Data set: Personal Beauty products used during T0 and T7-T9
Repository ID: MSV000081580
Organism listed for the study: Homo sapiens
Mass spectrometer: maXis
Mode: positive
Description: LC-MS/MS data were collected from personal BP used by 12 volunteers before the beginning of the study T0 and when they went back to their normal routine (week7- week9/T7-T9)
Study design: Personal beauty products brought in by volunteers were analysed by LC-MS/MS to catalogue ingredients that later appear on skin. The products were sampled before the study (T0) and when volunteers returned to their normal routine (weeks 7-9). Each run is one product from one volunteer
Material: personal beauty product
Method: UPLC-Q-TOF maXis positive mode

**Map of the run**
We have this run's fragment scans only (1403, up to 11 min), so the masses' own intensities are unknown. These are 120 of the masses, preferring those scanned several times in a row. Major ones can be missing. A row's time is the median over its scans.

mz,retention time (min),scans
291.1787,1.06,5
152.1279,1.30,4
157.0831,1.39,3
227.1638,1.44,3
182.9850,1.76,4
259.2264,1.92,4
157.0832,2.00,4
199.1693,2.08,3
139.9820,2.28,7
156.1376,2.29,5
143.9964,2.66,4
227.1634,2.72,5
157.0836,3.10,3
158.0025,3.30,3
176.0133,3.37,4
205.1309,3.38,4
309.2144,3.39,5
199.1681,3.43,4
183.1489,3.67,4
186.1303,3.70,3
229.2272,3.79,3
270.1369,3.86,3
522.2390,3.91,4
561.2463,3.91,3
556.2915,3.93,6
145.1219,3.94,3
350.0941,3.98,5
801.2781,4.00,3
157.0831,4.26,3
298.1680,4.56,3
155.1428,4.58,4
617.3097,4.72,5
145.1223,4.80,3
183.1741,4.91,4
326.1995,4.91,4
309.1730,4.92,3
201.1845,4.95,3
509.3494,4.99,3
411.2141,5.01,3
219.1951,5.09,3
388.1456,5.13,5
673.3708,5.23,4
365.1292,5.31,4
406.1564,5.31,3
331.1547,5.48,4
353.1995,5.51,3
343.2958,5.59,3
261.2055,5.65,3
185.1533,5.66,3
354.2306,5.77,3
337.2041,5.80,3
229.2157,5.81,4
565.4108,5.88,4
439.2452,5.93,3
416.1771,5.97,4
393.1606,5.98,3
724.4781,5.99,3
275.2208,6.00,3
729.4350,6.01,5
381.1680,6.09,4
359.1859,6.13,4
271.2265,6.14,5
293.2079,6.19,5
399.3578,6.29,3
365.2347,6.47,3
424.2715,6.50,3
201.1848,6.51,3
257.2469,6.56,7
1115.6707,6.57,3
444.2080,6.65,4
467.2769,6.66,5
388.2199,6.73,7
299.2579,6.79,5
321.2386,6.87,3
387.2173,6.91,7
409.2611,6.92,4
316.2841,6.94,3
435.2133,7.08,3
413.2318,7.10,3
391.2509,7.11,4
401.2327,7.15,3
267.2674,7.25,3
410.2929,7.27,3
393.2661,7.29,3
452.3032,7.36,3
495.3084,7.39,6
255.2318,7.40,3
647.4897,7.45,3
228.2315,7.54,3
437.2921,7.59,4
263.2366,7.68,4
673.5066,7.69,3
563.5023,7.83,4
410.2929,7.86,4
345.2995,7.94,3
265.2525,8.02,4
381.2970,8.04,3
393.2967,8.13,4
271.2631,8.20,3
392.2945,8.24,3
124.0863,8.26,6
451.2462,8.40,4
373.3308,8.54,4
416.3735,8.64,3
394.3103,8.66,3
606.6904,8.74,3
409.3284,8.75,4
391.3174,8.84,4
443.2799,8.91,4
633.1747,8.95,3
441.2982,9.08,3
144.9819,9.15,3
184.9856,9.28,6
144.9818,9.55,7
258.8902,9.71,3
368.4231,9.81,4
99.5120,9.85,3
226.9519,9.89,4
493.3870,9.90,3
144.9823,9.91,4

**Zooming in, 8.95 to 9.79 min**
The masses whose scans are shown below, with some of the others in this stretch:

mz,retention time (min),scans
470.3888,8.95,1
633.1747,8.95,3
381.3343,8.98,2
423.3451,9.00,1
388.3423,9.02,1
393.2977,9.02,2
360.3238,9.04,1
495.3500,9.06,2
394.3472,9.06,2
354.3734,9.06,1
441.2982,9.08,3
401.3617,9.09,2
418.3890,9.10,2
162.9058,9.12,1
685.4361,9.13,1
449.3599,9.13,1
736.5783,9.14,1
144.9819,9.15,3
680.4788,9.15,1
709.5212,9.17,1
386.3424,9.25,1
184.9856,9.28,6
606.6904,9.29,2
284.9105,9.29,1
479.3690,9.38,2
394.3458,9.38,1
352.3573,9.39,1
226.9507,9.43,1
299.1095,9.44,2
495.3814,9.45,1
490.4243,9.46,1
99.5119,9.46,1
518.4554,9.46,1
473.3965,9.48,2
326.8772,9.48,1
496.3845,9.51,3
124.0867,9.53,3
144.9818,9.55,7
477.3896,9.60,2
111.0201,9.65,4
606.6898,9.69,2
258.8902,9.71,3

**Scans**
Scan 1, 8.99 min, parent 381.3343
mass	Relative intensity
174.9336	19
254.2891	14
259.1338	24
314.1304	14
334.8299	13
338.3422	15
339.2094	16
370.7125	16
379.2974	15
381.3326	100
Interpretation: Composition C22H46NaO3+; not identified further. This ion alone may not settle the call. Some main peaks are unassigned, so the spectrum may be mixed.

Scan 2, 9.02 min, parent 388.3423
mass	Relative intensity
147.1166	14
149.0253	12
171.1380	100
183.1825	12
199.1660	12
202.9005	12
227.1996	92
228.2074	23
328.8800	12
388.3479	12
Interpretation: Ranked ion formulas (unconfirmed): C22H46NO4+ 0.63. Under C22H46NO4+: assigned ions: 227.1996 C14H27O2+, 171.1380 C10H19O2+, 147.1166 C11H15+.

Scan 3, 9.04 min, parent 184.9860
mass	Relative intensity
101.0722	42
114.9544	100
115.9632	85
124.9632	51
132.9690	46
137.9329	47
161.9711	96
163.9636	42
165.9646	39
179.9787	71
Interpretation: Likely inorganic or metal-containing ion. A better scan would help confirm this. Estimated probability 0.78.

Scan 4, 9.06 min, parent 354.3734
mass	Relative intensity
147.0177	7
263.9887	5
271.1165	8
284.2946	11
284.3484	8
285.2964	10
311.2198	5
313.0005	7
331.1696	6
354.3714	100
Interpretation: Tentative composition C23H48NO+. A better scan would help confirm this.

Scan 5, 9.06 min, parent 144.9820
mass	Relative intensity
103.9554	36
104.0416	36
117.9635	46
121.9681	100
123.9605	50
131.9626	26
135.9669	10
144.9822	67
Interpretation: Likely inorganic or metal-containing ion. Estimated probability 0.80.

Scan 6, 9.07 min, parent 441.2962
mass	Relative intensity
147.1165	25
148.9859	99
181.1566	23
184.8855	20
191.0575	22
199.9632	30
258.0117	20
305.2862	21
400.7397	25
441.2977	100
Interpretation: Tentative composition C26H42NaO4+. This ion alone may not settle the call.

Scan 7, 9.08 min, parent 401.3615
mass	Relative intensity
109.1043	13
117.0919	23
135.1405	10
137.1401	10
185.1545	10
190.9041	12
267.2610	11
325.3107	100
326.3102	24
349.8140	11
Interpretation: Tentative composition C24H49O4+. Estimated probability 0.57.
Peak assignments: 325.3107 C21H41O2+; 185.1545 C11H21O2+; 117.0919 C6H13O2+

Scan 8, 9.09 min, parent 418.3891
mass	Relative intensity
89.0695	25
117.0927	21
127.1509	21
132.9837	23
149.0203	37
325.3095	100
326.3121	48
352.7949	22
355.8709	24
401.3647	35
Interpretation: Tentative composition C24H52NO4+. This ion alone may not settle the call. Some main peaks are unassigned, so the spectrum may be mixed.

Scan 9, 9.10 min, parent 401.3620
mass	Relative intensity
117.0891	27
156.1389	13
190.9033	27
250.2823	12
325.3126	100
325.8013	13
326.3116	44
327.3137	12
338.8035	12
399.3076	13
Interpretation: Tentative composition C24H49O4+. Some main peaks are unassigned, so the spectrum may be mixed.

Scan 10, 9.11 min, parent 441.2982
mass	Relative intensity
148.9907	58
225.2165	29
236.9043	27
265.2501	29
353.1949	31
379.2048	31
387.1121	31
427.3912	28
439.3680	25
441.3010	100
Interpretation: Composition C26H42NaO4+; not identified further. This ion alone may not settle the call. Some main peaks are unassigned, so the spectrum may be mixed.

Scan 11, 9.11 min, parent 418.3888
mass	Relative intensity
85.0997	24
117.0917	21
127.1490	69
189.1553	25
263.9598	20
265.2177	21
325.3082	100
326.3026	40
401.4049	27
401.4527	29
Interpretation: Tentative composition C24H52NO4+.

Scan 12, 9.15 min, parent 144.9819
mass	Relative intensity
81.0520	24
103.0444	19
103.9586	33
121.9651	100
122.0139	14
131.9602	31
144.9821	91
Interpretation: Likely inorganic or metal-containing ion. Estimated probability 0.80.

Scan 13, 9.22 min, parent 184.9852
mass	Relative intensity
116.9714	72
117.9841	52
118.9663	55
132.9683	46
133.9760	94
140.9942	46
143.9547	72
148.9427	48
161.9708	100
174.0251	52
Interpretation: Likely inorganic or metal-containing ion. A better scan would help confirm this. Estimated probability 0.77.

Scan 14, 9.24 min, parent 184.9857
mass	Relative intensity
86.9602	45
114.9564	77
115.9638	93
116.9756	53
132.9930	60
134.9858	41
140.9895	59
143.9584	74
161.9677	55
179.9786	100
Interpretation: Likely inorganic or metal-containing ion. A better scan would help confirm this. Estimated probability 0.78.

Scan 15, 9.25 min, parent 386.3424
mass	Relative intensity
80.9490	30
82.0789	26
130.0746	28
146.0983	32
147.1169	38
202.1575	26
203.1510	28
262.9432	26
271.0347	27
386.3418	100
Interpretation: Tentative composition C26H44NO+. Some main peaks are unassigned, so the spectrum may be mixed.

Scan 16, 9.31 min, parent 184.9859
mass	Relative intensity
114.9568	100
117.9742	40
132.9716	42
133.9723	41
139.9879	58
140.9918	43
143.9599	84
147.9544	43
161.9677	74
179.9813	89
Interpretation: Likely inorganic or metal-containing ion. A better scan would help confirm this. Estimated probability 0.78.

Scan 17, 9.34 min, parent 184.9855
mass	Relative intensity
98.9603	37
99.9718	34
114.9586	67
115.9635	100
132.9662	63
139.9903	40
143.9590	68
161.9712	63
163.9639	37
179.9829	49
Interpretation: Likely inorganic or metal-containing ion. Estimated probability 0.80.

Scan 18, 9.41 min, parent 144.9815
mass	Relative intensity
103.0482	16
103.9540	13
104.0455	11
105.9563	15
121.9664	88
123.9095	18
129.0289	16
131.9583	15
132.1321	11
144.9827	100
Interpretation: Likely inorganic or metal-containing ion. A better scan would help confirm this. Estimated probability 0.59.

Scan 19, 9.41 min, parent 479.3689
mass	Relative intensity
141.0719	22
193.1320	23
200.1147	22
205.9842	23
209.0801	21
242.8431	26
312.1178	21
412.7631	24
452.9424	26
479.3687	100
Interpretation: Tentative composition C27H52NaO5+. This ion alone may not settle the call. Some main peaks are unassigned, so the spectrum may be mixed.

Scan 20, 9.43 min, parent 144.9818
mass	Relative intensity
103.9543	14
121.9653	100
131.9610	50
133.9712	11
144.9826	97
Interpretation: Likely inorganic or metal-containing ion. Estimated probability 0.80.

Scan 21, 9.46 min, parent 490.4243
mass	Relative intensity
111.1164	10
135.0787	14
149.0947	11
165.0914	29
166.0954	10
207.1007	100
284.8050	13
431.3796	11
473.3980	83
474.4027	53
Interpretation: [M+NH4]+ of C31H52O3; probably alpha-TOCHOPHERYL ACETATE, CC(=O)Oc1c(C)c(C)c2c(c1C)CCC(C)(CCCC(C)CCCC(C)CCCC(C)C)O2 or a near isomer. Estimated probability 0.72. Likely class: Prenol lipids.
Peak assignments: 473.3980 C31H53O3+; 207.1007 C12H15O3+; 165.0914 C10H13O2+; 149.0947 C10H13O+; 111.1164 C8H15+

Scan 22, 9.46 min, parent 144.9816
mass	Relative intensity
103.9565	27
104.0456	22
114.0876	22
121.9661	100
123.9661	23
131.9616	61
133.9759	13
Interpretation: Likely inorganic or metal-containing ion. Estimated probability 0.80.

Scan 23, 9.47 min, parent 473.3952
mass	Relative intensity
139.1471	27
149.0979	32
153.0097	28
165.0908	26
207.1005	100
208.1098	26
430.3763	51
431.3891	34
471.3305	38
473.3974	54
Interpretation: Comes out with scan 21, and together they fit one molecule, C31H52O3, as [M+NH4]+ there and [M+H]+ here. That would make the ion C31H53O3+.

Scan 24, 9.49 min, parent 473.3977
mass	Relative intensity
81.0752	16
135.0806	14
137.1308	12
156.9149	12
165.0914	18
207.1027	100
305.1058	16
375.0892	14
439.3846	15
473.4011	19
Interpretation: Appears at about the same time as scan 21, and the two masses fit one molecule, C31H52O3, as [M+NH4]+ there and [M+H]+ here. Tentatively alpha-TOCHOPHERYL ACETATE, CC(=O)Oc1c(C)c(C)c2c(c1C)CCC(C)(CCCC(C)CCCC(C)CCCC(C)C)O2 or a related isomer (C31H52O3, [M+H]+). Some main peaks are unassigned, so the spectrum may be mixed.

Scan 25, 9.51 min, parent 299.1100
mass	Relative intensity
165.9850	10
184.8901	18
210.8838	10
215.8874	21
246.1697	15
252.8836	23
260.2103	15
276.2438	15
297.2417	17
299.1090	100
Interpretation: Composition C12H20NaO7+; not identified further. This ion alone may not settle the call.

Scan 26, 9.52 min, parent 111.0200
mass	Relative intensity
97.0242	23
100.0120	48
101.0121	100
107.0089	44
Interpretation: Tentative composition C2H8O3P+. A better scan would help confirm this. Some main peaks are unassigned, so the spectrum may be mixed.

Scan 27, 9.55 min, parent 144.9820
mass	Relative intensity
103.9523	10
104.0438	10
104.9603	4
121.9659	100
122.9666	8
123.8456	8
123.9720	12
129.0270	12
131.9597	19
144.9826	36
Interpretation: Likely inorganic or metal-containing ion. Estimated probability 0.80.

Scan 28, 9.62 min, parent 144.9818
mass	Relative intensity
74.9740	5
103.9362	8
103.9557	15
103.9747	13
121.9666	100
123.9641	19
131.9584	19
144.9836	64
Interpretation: Reads as iron adduct ion (FeC3H7NO2+). A better scan would help confirm this. Estimated probability 0.93.

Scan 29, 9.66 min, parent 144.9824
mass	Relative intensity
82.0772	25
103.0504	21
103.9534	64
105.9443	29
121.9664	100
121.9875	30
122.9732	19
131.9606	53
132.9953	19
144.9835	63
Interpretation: Reads as iron adduct ion (FeC3H7NO2+). A better scan would help confirm this. Estimated probability 0.92.

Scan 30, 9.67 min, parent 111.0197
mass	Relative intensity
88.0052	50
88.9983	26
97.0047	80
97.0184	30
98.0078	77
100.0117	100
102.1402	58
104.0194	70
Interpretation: Tentative composition C2H8O3P+. A better scan would help confirm this. Some main peaks are unassigned, so the spectrum may be mixed.

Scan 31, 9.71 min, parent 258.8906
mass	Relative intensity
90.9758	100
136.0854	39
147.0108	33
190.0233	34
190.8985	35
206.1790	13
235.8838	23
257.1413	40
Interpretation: Likely inorganic or metal-containing ion. A better scan would help confirm this. Estimated probability 0.77.

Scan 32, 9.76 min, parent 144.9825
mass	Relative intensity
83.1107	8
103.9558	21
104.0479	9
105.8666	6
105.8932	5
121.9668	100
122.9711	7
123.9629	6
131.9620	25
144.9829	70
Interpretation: Reads as iron adduct ion (FeC3H7NO2+). A better scan would help confirm this. Estimated probability 0.93.

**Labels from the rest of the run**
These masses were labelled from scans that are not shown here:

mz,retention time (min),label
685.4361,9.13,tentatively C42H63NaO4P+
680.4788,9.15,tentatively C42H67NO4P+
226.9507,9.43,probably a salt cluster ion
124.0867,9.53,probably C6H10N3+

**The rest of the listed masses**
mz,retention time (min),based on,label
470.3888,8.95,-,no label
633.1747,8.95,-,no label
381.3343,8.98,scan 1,probably C22H46NaO3+ (the spectrum may be mixed)
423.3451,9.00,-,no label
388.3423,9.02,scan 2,no label
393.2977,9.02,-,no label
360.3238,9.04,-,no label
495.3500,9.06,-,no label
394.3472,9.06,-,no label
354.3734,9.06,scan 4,tentatively C23H48NO+
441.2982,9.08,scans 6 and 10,tentatively C26H42NaO4+
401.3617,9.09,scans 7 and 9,tentatively C24H49O4+
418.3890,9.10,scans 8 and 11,tentatively C24H52NO4+ (the spectrum may be mixed)
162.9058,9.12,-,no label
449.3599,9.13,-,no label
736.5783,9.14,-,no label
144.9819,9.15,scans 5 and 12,probably an inorganic or metal-containing ion
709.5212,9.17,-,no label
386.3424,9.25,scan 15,tentatively C26H44NO+ (the spectrum may be mixed)
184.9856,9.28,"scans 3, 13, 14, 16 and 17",probably an inorganic or metal-containing ion
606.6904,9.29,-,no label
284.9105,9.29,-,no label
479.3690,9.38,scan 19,tentatively C27H52NaO5+ (the spectrum may be mixed)
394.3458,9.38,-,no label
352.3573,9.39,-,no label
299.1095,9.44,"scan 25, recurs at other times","probably C12H20NaO7+ (perhaps background, or a peak's tail)"
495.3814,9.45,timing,probably [M+Na]+ of the molecule that gives 490.4243 (likely alpha-TOCHOPHERYL ACETATE or an isomer)
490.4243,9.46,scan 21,"likely alpha-TOCHOPHERYL ACETATE or an isomer, C31H52O3 [M+NH4]+"
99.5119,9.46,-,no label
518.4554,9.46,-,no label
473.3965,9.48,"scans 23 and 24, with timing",probably [M+H]+ of the molecule that gives 490.4243 (likely alpha-TOCHOPHERYL ACETATE or an isomer)
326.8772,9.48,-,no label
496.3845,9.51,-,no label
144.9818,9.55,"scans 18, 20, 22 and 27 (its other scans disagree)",probably an inorganic or metal-containing ion
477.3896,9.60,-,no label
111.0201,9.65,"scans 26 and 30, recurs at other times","tentatively C2H8O3P+ (the spectrum may be mixed) (perhaps background, or a peak's tail)"
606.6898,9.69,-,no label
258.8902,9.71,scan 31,probably an inorganic or metal-containing ion

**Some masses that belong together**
- At 9.46 min, 3 masses probably come from one molecule, likely alpha-TOCHOPHERYL ACETATE or an isomer (C31H52O3): 490.4243 [M+NH4]+, 473.3965 [M+H]+ and 495.3814 [M+Na]+.